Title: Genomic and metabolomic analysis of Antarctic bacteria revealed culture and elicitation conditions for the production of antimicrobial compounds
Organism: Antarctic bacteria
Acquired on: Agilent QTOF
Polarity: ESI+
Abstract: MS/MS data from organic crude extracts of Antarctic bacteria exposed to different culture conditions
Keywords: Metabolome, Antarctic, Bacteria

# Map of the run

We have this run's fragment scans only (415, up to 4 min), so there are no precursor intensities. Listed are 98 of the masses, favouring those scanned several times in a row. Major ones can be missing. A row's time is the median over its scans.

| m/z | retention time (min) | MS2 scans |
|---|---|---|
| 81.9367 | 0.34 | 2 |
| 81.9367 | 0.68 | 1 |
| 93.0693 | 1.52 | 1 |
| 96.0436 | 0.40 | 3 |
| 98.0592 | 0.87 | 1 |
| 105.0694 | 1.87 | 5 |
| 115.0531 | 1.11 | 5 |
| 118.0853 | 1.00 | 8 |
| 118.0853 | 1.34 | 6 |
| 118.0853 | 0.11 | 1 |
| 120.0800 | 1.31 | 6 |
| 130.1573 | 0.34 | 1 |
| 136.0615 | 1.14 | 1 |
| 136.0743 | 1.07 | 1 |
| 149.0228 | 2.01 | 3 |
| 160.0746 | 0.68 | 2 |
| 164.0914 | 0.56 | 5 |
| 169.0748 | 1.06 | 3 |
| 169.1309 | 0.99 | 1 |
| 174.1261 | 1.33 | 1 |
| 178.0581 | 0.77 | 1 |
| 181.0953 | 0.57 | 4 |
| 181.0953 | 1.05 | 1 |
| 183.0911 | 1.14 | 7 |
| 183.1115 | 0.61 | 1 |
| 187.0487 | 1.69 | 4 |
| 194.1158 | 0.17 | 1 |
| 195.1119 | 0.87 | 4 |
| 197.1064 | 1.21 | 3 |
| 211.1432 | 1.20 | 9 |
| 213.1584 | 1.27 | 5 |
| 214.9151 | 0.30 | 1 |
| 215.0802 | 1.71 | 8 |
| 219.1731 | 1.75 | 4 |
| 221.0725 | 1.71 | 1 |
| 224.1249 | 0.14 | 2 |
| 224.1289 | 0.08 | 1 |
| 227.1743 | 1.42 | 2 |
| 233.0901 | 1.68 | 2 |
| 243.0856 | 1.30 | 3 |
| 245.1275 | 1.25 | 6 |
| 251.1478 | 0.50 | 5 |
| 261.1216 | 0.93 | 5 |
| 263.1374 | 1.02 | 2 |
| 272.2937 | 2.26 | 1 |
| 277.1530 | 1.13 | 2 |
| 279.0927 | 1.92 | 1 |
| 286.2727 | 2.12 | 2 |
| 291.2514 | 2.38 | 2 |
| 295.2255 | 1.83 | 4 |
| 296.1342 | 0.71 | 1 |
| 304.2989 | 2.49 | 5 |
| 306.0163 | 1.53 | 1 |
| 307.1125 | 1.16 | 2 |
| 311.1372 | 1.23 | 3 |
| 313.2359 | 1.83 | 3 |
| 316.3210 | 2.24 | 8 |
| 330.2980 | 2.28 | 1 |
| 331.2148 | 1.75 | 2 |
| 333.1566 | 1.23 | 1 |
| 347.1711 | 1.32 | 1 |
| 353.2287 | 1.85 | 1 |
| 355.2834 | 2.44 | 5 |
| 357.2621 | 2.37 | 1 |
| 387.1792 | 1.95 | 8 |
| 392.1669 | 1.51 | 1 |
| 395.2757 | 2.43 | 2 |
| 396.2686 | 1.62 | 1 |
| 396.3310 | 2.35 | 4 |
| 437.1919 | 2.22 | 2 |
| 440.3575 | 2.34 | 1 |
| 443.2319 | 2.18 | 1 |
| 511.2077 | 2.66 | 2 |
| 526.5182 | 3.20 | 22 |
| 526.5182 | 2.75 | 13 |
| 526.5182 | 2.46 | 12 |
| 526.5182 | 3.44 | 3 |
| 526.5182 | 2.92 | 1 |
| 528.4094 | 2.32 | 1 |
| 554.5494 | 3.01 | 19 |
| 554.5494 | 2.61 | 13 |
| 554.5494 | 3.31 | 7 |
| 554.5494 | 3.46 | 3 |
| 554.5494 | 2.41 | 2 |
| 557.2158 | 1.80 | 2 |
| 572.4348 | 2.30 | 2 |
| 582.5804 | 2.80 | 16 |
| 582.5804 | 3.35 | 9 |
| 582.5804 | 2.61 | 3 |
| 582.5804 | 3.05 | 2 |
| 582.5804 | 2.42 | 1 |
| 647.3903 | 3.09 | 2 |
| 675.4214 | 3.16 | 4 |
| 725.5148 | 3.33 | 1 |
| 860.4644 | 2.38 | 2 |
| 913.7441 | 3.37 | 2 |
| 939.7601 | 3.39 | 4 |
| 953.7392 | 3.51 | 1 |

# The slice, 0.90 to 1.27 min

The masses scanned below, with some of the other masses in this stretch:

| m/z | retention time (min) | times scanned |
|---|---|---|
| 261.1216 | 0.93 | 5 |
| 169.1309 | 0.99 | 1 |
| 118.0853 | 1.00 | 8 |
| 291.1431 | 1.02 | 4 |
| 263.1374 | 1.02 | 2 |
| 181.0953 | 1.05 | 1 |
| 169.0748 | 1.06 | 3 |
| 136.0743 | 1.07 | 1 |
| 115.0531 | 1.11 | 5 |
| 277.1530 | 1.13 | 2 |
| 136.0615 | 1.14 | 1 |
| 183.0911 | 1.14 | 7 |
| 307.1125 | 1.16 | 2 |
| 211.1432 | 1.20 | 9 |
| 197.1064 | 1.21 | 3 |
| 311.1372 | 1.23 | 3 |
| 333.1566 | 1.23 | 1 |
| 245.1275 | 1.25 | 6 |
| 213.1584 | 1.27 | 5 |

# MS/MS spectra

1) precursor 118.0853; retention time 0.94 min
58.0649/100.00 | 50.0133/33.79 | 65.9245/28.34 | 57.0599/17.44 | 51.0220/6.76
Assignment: The ion is C5H12NO2+. (p = 0.94).
Annotated peaks: 51.0220 = C4H3+; 58.0649 = C3H8N+ (loss of C2H4O2)

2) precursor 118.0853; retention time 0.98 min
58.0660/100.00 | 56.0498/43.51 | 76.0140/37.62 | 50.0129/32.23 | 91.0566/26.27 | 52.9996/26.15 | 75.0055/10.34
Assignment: The ion is C5H12NO2+. This scan alone may not settle the call. (p = 0.93).
Annotated peaks: 56.0498 = C3H6N+ (loss of C2H6O2); 58.0660 = C3H8N+ (loss of C2H4O2)

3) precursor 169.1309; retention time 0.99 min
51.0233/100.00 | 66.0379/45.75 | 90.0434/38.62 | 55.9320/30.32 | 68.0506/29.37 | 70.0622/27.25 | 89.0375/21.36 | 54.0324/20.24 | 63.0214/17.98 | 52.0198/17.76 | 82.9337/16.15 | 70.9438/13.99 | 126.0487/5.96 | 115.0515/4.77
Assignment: Small ions: 54.0324 C3H4N+.

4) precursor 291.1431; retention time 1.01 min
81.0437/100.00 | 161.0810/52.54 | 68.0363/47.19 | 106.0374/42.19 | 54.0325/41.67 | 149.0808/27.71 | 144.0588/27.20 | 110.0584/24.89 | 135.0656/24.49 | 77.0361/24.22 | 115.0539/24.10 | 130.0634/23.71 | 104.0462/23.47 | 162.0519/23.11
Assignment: Ion formula probably C14H19N4O3+. (p = 0.58).
Annotated peaks: 54.0325 = C3H4N+; 81.0437 = C4H5N2+; 115.0539 = C9H7+ (loss of C5H12N4O3); 130.0634 = C9H8N+ (loss of C5H11N3O3); 135.0656 = C6H7N4+ (loss of C8H12O3); 149.0808 = C7H9N4+ (loss of C7H10O3); 161.0810 = C8H9N4+ (loss of C6H10O3)

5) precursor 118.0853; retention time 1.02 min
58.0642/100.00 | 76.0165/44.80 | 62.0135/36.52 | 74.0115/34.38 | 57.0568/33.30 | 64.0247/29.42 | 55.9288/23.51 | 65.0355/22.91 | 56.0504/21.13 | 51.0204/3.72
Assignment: Ion formula probably C5H12NO2+. Some main peaks are unassigned, so the spectrum may be mixed.

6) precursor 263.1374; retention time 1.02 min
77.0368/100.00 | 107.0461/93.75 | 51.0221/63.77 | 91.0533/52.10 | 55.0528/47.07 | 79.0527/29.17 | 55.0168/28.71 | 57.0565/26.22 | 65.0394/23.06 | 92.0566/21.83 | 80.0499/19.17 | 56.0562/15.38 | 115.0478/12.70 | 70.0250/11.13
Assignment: Likely formula C14H18N2O3 ([M+H]+, ion C14H19N2O3+). This scan alone may not settle the call. (p = 0.90).
Ranked candidates for C14H18N2O3 [M+H]+: 0.46 Cc1cc2ncn(C3CC(O)C(CO)O3)c2cc1C; 0.05 Cc1cc2ncn(C3OC(CO)CC3O)c2cc1C; 0.49 something else
Annotated peaks: 51.0221 = C4H3+; 55.0168 = C3H3O+; 55.0528 = C4H7+; 65.0394 = C5H5+ (loss of C9H14N2O3); 77.0368 = C6H5+ (loss of C8H14N2O3); 79.0527 = C6H7+ (loss of C8H12N2O3); 80.0499 = C5H6N+ (loss of C9H13NO3); 91.0533 = C7H7+ (loss of C7H12N2O3); 107.0461 = C2H7N2O3+ (loss of C12H12)

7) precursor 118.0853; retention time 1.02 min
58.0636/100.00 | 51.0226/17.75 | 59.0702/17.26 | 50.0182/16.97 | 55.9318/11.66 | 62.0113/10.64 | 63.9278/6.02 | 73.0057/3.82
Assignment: The ion is C5H12NO2+. This scan alone may not settle the call. (p = 0.96).
Annotated peaks: 51.0226 = C4H3+; 58.0636 = C3H8N+ (loss of C2H4O2)

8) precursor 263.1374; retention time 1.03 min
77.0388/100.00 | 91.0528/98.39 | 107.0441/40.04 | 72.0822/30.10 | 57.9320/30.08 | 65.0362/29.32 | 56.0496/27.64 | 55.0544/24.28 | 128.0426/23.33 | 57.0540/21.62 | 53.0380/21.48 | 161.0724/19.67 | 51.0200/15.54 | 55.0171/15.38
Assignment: Likely formula C14H18N2O3 ([M+H]+, ion C14H19N2O3+). (p = 0.94).
Annotated peaks: 53.0380 = C4H5+; 55.0171 = C3H3O+; 55.0544 = C4H7+; 56.0496 = C3H6N+; 72.0822 = C4H10N+ (loss of C10H9NO3); 77.0388 = C6H5+ (loss of C8H14N2O3); 91.0528 = C7H7+ (loss of C7H12N2O3); 107.0441 = C2H7N2O3+ (loss of C12H12)

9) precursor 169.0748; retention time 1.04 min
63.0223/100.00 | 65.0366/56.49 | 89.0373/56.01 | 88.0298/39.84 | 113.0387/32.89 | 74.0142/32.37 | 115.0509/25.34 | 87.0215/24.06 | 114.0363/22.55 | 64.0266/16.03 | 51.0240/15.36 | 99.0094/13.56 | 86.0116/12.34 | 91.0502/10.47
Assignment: [M+H]+ of C11H8N2; best candidate, uncertain: Norharman, c1ccc2c(c1)[nH]c1cnccc12. (p = 0.52).
Ranked candidates for C11H8N2 [M+H]+: 0.52 Norharman, c1ccc2c(c1)[nH]c1cnccc12; 0.04 C1=Cc2c[nH]c3cccc(c23)C=N1; 0.44 something else
Annotated peaks: 51.0240 = C4H3+ (loss of C7H6N2); 63.0223 = C5H3+ (loss of C6H6N2); 89.0373 = C7H5+ (loss of C4H4N2); 113.0387 = C9H5+ (loss of C2H4N2)

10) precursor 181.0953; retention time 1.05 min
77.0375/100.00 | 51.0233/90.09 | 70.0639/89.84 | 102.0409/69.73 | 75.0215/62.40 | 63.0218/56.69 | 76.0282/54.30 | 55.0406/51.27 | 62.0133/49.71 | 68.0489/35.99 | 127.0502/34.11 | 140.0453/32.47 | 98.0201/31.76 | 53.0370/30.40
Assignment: Ion formula probably C9H13N2O2+. This scan alone may not settle the call. (p = 0.89).
Annotated peaks: 51.0233 = C4H3+ (loss of C5H10N2O2); 53.0370 = C4H5+ (loss of C5H8N2O2); 63.0218 = C5H3+ (loss of C4H10N2O2); 68.0489 = C4H6N+ (loss of C5H7NO2); 70.0639 = C4H8N+ (loss of C5H5NO2); 77.0375 = C6H5+ (loss of C3H8N2O2); 127.0502 = C5H7N2O2+ (loss of C4H6)

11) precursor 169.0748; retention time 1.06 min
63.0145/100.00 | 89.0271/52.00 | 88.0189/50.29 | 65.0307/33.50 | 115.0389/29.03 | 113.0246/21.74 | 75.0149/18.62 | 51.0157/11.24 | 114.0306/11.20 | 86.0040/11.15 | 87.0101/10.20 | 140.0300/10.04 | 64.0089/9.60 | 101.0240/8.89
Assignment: The ion is C11H9N2+. This scan alone may not settle the call. Some main peaks are unassigned, so the spectrum may be mixed.

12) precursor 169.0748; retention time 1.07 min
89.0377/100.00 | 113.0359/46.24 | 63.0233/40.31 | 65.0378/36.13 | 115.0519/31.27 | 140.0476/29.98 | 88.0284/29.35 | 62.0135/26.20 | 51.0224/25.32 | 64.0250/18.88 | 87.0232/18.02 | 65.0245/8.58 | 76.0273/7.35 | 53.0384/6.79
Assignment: [M+H]+ of C11H8N2; best candidate, uncertain: Norharman, c1ccc2c(c1)[nH]c1cnccc12. (p = 0.52).
Ranked candidates for C11H8N2 [M+H]+: 0.52 Norharman, c1ccc2c(c1)[nH]c1cnccc12; 0.04 C1=Cc2c[nH]c3cccc(c23)C=N1; 0.44 something else
Annotated peaks: 51.0224 = C4H3+ (loss of C7H6N2); 53.0384 = C4H5+ (loss of C7H4N2); 63.0233 = C5H3+ (loss of C6H6N2); 65.0378 = C5H5+ (loss of C6H4N2); 89.0377 = C7H5+ (loss of C4H4N2); 140.0476 = C10H6N+ (loss of CH3N)

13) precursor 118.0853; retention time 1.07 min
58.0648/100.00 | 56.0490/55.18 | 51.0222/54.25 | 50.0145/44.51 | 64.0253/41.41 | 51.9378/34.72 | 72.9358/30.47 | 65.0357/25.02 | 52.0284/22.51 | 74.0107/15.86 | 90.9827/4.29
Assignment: Ion formula probably C5H12NO2+. (p = 0.76).
Annotated peaks: 51.0222 = C4H3+; 56.0490 = C3H6N+ (loss of C2H6O2); 58.0648 = C3H8N+ (loss of C2H4O2)

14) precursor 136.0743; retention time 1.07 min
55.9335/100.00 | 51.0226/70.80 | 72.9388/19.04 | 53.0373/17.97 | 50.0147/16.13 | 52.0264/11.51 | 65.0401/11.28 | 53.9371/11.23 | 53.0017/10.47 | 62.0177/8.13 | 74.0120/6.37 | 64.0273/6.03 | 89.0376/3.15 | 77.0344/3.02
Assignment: The ion is C8H10NO+. This scan alone may not settle the call. Some main peaks are unassigned, so the spectrum may be mixed.

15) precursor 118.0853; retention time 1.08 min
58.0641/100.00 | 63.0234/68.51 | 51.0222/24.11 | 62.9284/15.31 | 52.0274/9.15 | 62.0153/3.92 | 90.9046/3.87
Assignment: Ion formula probably C5H12NO2+. This scan alone may not settle the call. (p = 0.87).
Annotated peaks: 51.0222 = C4H3+; 58.0641 = C3H8N+ (loss of C2H4O2)

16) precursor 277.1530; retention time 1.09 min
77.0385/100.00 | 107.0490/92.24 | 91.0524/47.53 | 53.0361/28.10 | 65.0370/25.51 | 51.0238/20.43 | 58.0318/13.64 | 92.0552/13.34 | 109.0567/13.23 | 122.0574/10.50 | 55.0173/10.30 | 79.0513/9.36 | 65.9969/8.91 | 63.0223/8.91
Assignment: Likely formula C15H20N2O3 ([M+H]+, ion C15H21N2O3+). (p = 0.94).
Ranked candidates for C15H20N2O3 [M+H]+: 0.24 Cyclo(Tyr-Leu), CC(C)CC1NC(=O)C(Cc2ccc(O)cc2)NC1=O; 0.76 something else
Annotated peaks: 51.0238 = C4H3+; 55.0173 = C3H3O+; 63.0223 = C5H3+; 65.0370 = C5H5+; 65.9969 = C3NO+; 77.0385 = C6H5+; 91.0524 = C7H7+ (loss of C8H14N2O3); 107.0490 = C7H7O+ (loss of C8H14N2O2)

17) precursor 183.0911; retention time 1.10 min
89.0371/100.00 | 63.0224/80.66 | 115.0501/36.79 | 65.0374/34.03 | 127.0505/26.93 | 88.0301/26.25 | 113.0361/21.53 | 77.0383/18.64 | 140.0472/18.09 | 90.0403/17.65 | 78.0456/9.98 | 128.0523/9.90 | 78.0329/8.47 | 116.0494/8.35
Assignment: [M+H]+ of C12H10N2; best candidate, uncertain: Harman, Cc1nccc2c1[nH]c1ccccc12. (p = 0.53).
Ranked candidates for C12H10N2 [M+H]+: 0.53 Harman, Cc1nccc2c1[nH]c1ccccc12; 0.03 Marinoquinoline A, Cc1nc2ccccc2c2cc[nH]c12; 0.44 something else
Annotated peaks: 63.0224 = C5H3+ (loss of C7H8N2); 65.0374 = C5H5+ (loss of C7H6N2); 77.0383 = C6H5+ (loss of C6H6N2); 78.0329 = C5H4N+ (loss of C7H7N); 89.0371 = C7H5+ (loss of C5H6N2); 116.0494 = C8H6N+ (loss of C4H5N)

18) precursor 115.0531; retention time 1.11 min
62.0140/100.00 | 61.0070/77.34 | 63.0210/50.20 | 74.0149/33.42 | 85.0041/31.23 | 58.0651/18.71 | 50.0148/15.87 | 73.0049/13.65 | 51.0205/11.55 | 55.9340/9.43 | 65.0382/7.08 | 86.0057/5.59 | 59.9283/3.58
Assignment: The ion is C9H7+. Possibly formed in the source. (p = 0.94).
Annotated peaks: 65.0382 = C5H5+ (loss of C4H2)

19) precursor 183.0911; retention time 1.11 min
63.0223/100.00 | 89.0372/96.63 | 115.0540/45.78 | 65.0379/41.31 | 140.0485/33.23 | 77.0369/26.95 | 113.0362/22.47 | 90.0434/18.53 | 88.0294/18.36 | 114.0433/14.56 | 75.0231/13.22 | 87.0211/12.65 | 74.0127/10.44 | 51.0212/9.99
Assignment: [M+H]+ of C12H10N2; best candidate, uncertain: Harman, Cc1nccc2c1[nH]c1ccccc12. (p = 0.53).
Ranked candidates for C12H10N2 [M+H]+: 0.53 Harman, Cc1nccc2c1[nH]c1ccccc12; 0.03 Marinoquinoline A, Cc1nc2ccccc2c2cc[nH]c12; 0.44 something else
Annotated peaks: 51.0212 = C4H3+ (loss of C8H8N2); 63.0223 = C5H3+ (loss of C7H8N2); 65.0379 = C5H5+ (loss of C7H6N2); 77.0369 = C6H5+ (loss of C6H6N2); 89.0372 = C7H5+ (loss of C5H6N2); 115.0540 = C9H7+ (loss of C3H4N2); 140.0485 = C10H6N+ (loss of C2H5N)

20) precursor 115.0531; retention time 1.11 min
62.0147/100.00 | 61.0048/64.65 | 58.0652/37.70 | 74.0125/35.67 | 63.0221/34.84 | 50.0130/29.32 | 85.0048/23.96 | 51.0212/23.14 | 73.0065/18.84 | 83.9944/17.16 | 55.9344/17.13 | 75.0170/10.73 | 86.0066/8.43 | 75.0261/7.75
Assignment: The ion is C9H7+. Possibly formed in the source. Some main peaks are unassigned, so the spectrum may be mixed.

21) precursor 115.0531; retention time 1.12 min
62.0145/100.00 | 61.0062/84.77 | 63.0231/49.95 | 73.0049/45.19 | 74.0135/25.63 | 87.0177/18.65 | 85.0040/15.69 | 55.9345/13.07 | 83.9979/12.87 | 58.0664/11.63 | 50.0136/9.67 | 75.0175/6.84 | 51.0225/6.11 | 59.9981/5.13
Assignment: Ion formula probably C9H7+. Possibly formed in the source. (p = 0.86).
Annotated peaks: 51.0225 = C4H3+ (loss of C5H4); 63.0231 = C5H3+ (loss of C4H4)

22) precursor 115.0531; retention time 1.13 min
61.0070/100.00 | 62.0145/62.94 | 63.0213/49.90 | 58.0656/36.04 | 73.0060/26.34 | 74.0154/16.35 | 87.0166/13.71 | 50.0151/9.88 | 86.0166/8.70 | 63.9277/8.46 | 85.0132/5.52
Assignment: Ion formula probably C9H7+. Possibly formed in the source. (p = 0.89).
Annotated peaks: 63.0213 = C5H3+ (loss of C4H4)

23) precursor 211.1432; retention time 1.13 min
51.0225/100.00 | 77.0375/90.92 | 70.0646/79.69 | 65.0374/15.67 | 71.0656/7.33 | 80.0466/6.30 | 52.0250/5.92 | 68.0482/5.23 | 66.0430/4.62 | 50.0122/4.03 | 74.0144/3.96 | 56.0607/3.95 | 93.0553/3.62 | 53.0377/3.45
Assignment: [M+H]+ of C11H18N2O2; a weak lead is Cyclo(proline-leucine), CC(C)CC1NC(=O)C2CCCN2C1=O or something close to it. (p = 0.50).
Annotated peaks: 51.0225 = C4H3+ (loss of C7H16N2O2); 65.0374 = C5H5+ (loss of C6H14N2O2); 68.0482 = C4H6N+ (loss of C7H13NO2); 70.0646 = C4H8N+ (loss of C7H11NO2); 77.0375 = C6H5+ (loss of C5H14N2O2)

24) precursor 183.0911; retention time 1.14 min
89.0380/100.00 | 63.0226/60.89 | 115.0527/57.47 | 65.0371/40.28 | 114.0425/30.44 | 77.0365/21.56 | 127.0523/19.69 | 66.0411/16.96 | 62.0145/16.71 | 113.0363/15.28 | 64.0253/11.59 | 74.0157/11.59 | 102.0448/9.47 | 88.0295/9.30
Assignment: [M+H]+ of C12H10N2; best candidate, uncertain: Harman, Cc1nccc2c1[nH]c1ccccc12. (p = 0.53).
Ranked candidates for C12H10N2 [M+H]+: 0.53 Harman, Cc1nccc2c1[nH]c1ccccc12; 0.03 Marinoquinoline A, Cc1nc2ccccc2c2cc[nH]c12; 0.44 something else
Annotated peaks: 63.0226 = C5H3+ (loss of C7H8N2); 65.0371 = C5H5+ (loss of C7H6N2); 89.0380 = C7H5+ (loss of C5H6N2); 115.0527 = C9H7+ (loss of C3H4N2); 127.0523 = C10H7+ (loss of C2H4N2)

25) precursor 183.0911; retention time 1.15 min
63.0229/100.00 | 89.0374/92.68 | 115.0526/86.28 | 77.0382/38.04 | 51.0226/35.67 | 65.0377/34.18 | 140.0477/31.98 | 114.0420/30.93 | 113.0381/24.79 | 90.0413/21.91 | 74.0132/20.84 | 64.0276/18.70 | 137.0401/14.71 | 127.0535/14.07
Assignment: [M+H]+ of C12H10N2; best candidate, uncertain: Harman, Cc1nccc2c1[nH]c1ccccc12. (p = 0.53).
Ranked candidates for C12H10N2 [M+H]+: 0.53 Harman, Cc1nccc2c1[nH]c1ccccc12; 0.03 Marinoquinoline A, Cc1nc2ccccc2c2cc[nH]c12; 0.44 something else
Annotated peaks: 51.0226 = C4H3+ (loss of C8H8N2); 63.0229 = C5H3+ (loss of C7H8N2); 65.0377 = C5H5+ (loss of C7H6N2); 77.0382 = C6H5+ (loss of C6H6N2); 89.0374 = C7H5+ (loss of C5H6N2); 113.0381 = C9H5+ (loss of C3H6N2); 115.0526 = C9H7+ (loss of C3H4N2); 127.0535 = C10H7+ (loss of C2H4N2); 140.0477 = C10H6N+ (loss of C2H5N)

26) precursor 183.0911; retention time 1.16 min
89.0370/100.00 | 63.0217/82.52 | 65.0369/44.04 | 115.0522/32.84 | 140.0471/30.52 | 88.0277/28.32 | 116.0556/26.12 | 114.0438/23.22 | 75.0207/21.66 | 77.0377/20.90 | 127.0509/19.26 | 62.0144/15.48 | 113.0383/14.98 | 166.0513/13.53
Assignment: [M+H]+ of C12H10N2; best candidate, uncertain: Harman, Cc1nccc2c1[nH]c1ccccc12. (p = 0.53).
Ranked candidates for C12H10N2 [M+H]+: 0.53 Harman, Cc1nccc2c1[nH]c1ccccc12; 0.03 Marinoquinoline A, Cc1nc2ccccc2c2cc[nH]c12; 0.44 something else
Annotated peaks: 63.0217 = C5H3+ (loss of C7H8N2); 65.0369 = C5H5+ (loss of C7H6N2); 77.0377 = C6H5+ (loss of C6H6N2); 89.0370 = C7H5+ (loss of C5H6N2); 113.0383 = C9H5+ (loss of C3H6N2); 115.0522 = C9H7+ (loss of C3H4N2)

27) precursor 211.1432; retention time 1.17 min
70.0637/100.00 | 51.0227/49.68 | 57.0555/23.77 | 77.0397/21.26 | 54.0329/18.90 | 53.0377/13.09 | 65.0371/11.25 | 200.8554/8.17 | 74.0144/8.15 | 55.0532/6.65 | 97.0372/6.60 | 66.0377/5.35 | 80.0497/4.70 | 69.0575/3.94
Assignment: Likely formula C11H18N2O2 ([M+H]+, ion C11H19N2O2+). (p = 0.95).
Ranked candidates for C11H18N2O2 [M+H]+: 0.49 Cyclo(proline-leucine), CC(C)CC1NC(=O)C2CCCN2C1=O; 0.51 something else
Annotated peaks: 51.0227 = C4H3+ (loss of C7H16N2O2); 53.0377 = C4H5+ (loss of C7H14N2O2); 54.0329 = C3H4N+ (loss of C8H15NO2); 55.0532 = C4H7+ (loss of C7H12N2O2); 65.0371 = C5H5+ (loss of C6H14N2O2); 70.0637 = C4H8N+ (loss of C7H11NO2); 77.0397 = C6H5+ (loss of C5H14N2O2); 80.0497 = C5H6N+ (loss of C6H13NO2)

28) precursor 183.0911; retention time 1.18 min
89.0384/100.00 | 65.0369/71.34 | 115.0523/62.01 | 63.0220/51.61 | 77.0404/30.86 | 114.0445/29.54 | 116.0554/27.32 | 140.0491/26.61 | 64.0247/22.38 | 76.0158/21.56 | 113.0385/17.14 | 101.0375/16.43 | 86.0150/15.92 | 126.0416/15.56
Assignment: [M+H]+ of C12H10N2; best candidate, uncertain: Harman, Cc1nccc2c1[nH]c1ccccc12. (p = 0.52).
Ranked candidates for C12H10N2 [M+H]+: 0.52 Harman, Cc1nccc2c1[nH]c1ccccc12; 0.03 Marinoquinoline A, Cc1nc2ccccc2c2cc[nH]c12; 0.45 something else
Annotated peaks: 63.0220 = C5H3+ (loss of C7H8N2); 65.0369 = C5H5+ (loss of C7H6N2); 89.0384 = C7H5+ (loss of C5H6N2); 101.0375 = C8H5+ (loss of C4H6N2); 113.0385 = C9H5+ (loss of C3H6N2); 115.0523 = C9H7+ (loss of C3H4N2); 140.0491 = C10H6N+ (loss of C2H5N)

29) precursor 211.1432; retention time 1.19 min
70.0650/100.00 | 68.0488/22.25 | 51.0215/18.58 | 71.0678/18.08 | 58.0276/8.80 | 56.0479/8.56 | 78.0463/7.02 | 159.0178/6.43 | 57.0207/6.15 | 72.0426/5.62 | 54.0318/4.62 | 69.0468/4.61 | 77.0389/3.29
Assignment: [M+H]+ of C11H18N2O2; a weak lead is Cyclo(proline-leucine), CC(C)CC1NC(=O)C2CCCN2C1=O or something close to it. (p = 0.50).
Annotated peaks: 51.0215 = C4H3+ (loss of C7H16N2O2); 56.0479 = C3H6N+ (loss of C8H13NO2); 58.0276 = C2H4NO+ (loss of C9H15NO); 68.0488 = C4H6N+ (loss of C7H13NO2); 70.0650 = C4H8N+ (loss of C7H11NO2); 72.0426 = C3H6NO+ (loss of C8H13NO)

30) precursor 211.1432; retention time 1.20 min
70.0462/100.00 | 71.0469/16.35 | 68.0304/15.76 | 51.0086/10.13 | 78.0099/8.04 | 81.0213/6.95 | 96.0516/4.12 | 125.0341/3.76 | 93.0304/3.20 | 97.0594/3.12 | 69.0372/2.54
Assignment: Ion formula probably C11H19N2O2+. Some main peaks are unassigned, so the spectrum may be mixed.

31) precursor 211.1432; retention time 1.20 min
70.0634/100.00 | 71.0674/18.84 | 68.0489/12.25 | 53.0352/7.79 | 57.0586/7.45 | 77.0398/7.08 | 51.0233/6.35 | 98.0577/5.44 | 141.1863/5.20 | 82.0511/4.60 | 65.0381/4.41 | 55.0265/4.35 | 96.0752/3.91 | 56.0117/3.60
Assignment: [M+H]+ of C11H18N2O2; a weak lead is Cyclo(proline-leucine), CC(C)CC1NC(=O)C2CCCN2C1=O or something close to it. (p = 0.51).
Annotated peaks: 51.0233 = C4H3+ (loss of C7H16N2O2); 65.0381 = C5H5+ (loss of C6H14N2O2); 68.0489 = C4H6N+ (loss of C7H13NO2); 70.0634 = C4H8N+ (loss of C7H11NO2); 77.0398 = C6H5+ (loss of C5H14N2O2)

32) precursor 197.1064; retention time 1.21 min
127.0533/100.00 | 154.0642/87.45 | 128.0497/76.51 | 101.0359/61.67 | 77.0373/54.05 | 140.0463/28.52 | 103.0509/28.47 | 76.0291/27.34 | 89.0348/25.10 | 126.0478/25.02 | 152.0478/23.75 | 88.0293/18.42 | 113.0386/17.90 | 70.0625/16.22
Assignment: Likely formula C13H12N2 ([M+H]+, ion C13H13N2+). (p = 0.82).
Annotated peaks: 77.0373 = C6H5+ (loss of C7H8N2); 113.0386 = C9H5+ (loss of C4H8N2); 127.0533 = C10H7+ (loss of C3H6N2); 128.0497 = C9H6N+ (loss of C4H7N); 152.0478 = C11H6N+ (loss of C2H7N); 154.0642 = C11H8N+ (loss of C2H5N)

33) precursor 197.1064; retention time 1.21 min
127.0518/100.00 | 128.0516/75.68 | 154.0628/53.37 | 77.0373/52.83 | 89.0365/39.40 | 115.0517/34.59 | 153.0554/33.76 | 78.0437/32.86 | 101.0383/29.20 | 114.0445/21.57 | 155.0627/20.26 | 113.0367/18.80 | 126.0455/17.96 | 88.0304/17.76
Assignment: Ion formula probably C13H13N2+. Another ion of the same compound would help confirm this. Some main peaks are unassigned, so the spectrum may be mixed.

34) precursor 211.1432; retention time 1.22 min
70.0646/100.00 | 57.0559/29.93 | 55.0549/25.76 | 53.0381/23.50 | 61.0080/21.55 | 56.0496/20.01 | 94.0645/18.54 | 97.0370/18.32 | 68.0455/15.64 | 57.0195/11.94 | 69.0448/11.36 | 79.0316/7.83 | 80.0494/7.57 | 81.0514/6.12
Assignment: Likely formula C11H18N2O2 ([M+H]+, ion C11H19N2O2+). (p = 0.91).
Ranked candidates for C11H18N2O2 [M+H]+: 0.36 Cyclo(proline-leucine), CC(C)CC1NC(=O)C2CCCN2C1=O; 0.03 CC(C)C1C(=O)N2CCCC2C(=O)N1C; 0.61 something else
Annotated peaks: 53.0381 = C4H5+ (loss of C7H14N2O2); 55.0549 = C4H7+ (loss of C7H12N2O2); 56.0496 = C3H6N+ (loss of C8H13NO2); 69.0448 = C3H5N2+ (loss of C8H14O2); 70.0646 = C4H8N+ (loss of C7H11NO2); 80.0494 = C5H6N+ (loss of C6H13NO2); 94.0645 = C6H8N+ (loss of C5H11NO2)

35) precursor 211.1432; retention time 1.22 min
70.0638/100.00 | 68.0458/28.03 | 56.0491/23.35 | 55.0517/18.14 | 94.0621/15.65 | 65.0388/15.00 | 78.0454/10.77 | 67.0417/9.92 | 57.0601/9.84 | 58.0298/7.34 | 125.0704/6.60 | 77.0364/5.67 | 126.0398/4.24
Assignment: Likely formula C11H18N2O2 ([M+H]+, ion C11H19N2O2+). (p = 0.95).
Annotated peaks: 56.0491 = C3H6N+ (loss of C8H13NO2); 58.0298 = C2H4NO+ (loss of C9H15NO); 65.0388 = C5H5+ (loss of C6H14N2O2); 70.0638 = C4H8N+ (loss of C7H11NO2); 125.0704 = C6H9N2O+ (loss of C5H10O)

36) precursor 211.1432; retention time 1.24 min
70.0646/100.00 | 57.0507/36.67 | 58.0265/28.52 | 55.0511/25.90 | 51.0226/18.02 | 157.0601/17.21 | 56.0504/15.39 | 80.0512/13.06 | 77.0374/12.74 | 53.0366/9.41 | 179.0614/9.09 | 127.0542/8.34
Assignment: Likely formula C11H18N2O2 ([M+H]+, ion C11H19N2O2+). (p = 0.87).
Annotated peaks: 51.0226 = C4H3+ (loss of C7H16N2O2); 56.0504 = C3H6N+ (loss of C8H13NO2); 70.0646 = C4H8N+ (loss of C7H11NO2); 77.0374 = C6H5+ (loss of C5H14N2O2)

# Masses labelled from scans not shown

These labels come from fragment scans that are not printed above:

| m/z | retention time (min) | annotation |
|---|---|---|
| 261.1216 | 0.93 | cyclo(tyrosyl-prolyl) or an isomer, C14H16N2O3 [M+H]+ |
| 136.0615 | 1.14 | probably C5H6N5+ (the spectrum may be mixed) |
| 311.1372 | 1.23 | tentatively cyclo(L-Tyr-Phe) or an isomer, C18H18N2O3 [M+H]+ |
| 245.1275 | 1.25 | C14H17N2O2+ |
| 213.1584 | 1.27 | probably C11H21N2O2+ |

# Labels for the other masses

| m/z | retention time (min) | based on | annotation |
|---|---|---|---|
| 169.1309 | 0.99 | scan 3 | unassigned |
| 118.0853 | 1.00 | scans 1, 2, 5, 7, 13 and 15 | C5H12NO2+ |
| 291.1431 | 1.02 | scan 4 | tentatively C14H19N4O3+ |
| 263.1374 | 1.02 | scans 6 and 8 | probably C14H18N2O3 [M+H]+ |
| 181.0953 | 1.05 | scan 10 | tentatively C9H13N2O2+ |
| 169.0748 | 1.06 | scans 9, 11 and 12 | tentatively Norharman, C11H8N2 [M+H]+ |
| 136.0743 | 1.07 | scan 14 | probably C8H10NO+ (the spectrum may be mixed) |
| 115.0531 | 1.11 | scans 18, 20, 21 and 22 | probably C9H7+ |
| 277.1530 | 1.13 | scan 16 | probably C15H20N2O3 [M+H]+ |
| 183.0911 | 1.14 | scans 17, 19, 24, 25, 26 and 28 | tentatively Harman, C12H10N2 [M+H]+ |
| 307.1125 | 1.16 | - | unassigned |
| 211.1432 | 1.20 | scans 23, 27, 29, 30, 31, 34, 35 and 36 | tentatively Cyclo(proline-leucine) or an isomer, C11H18N2O2 [M+H]+ |
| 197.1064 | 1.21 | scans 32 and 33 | probably C13H12N2 [M+H]+ |
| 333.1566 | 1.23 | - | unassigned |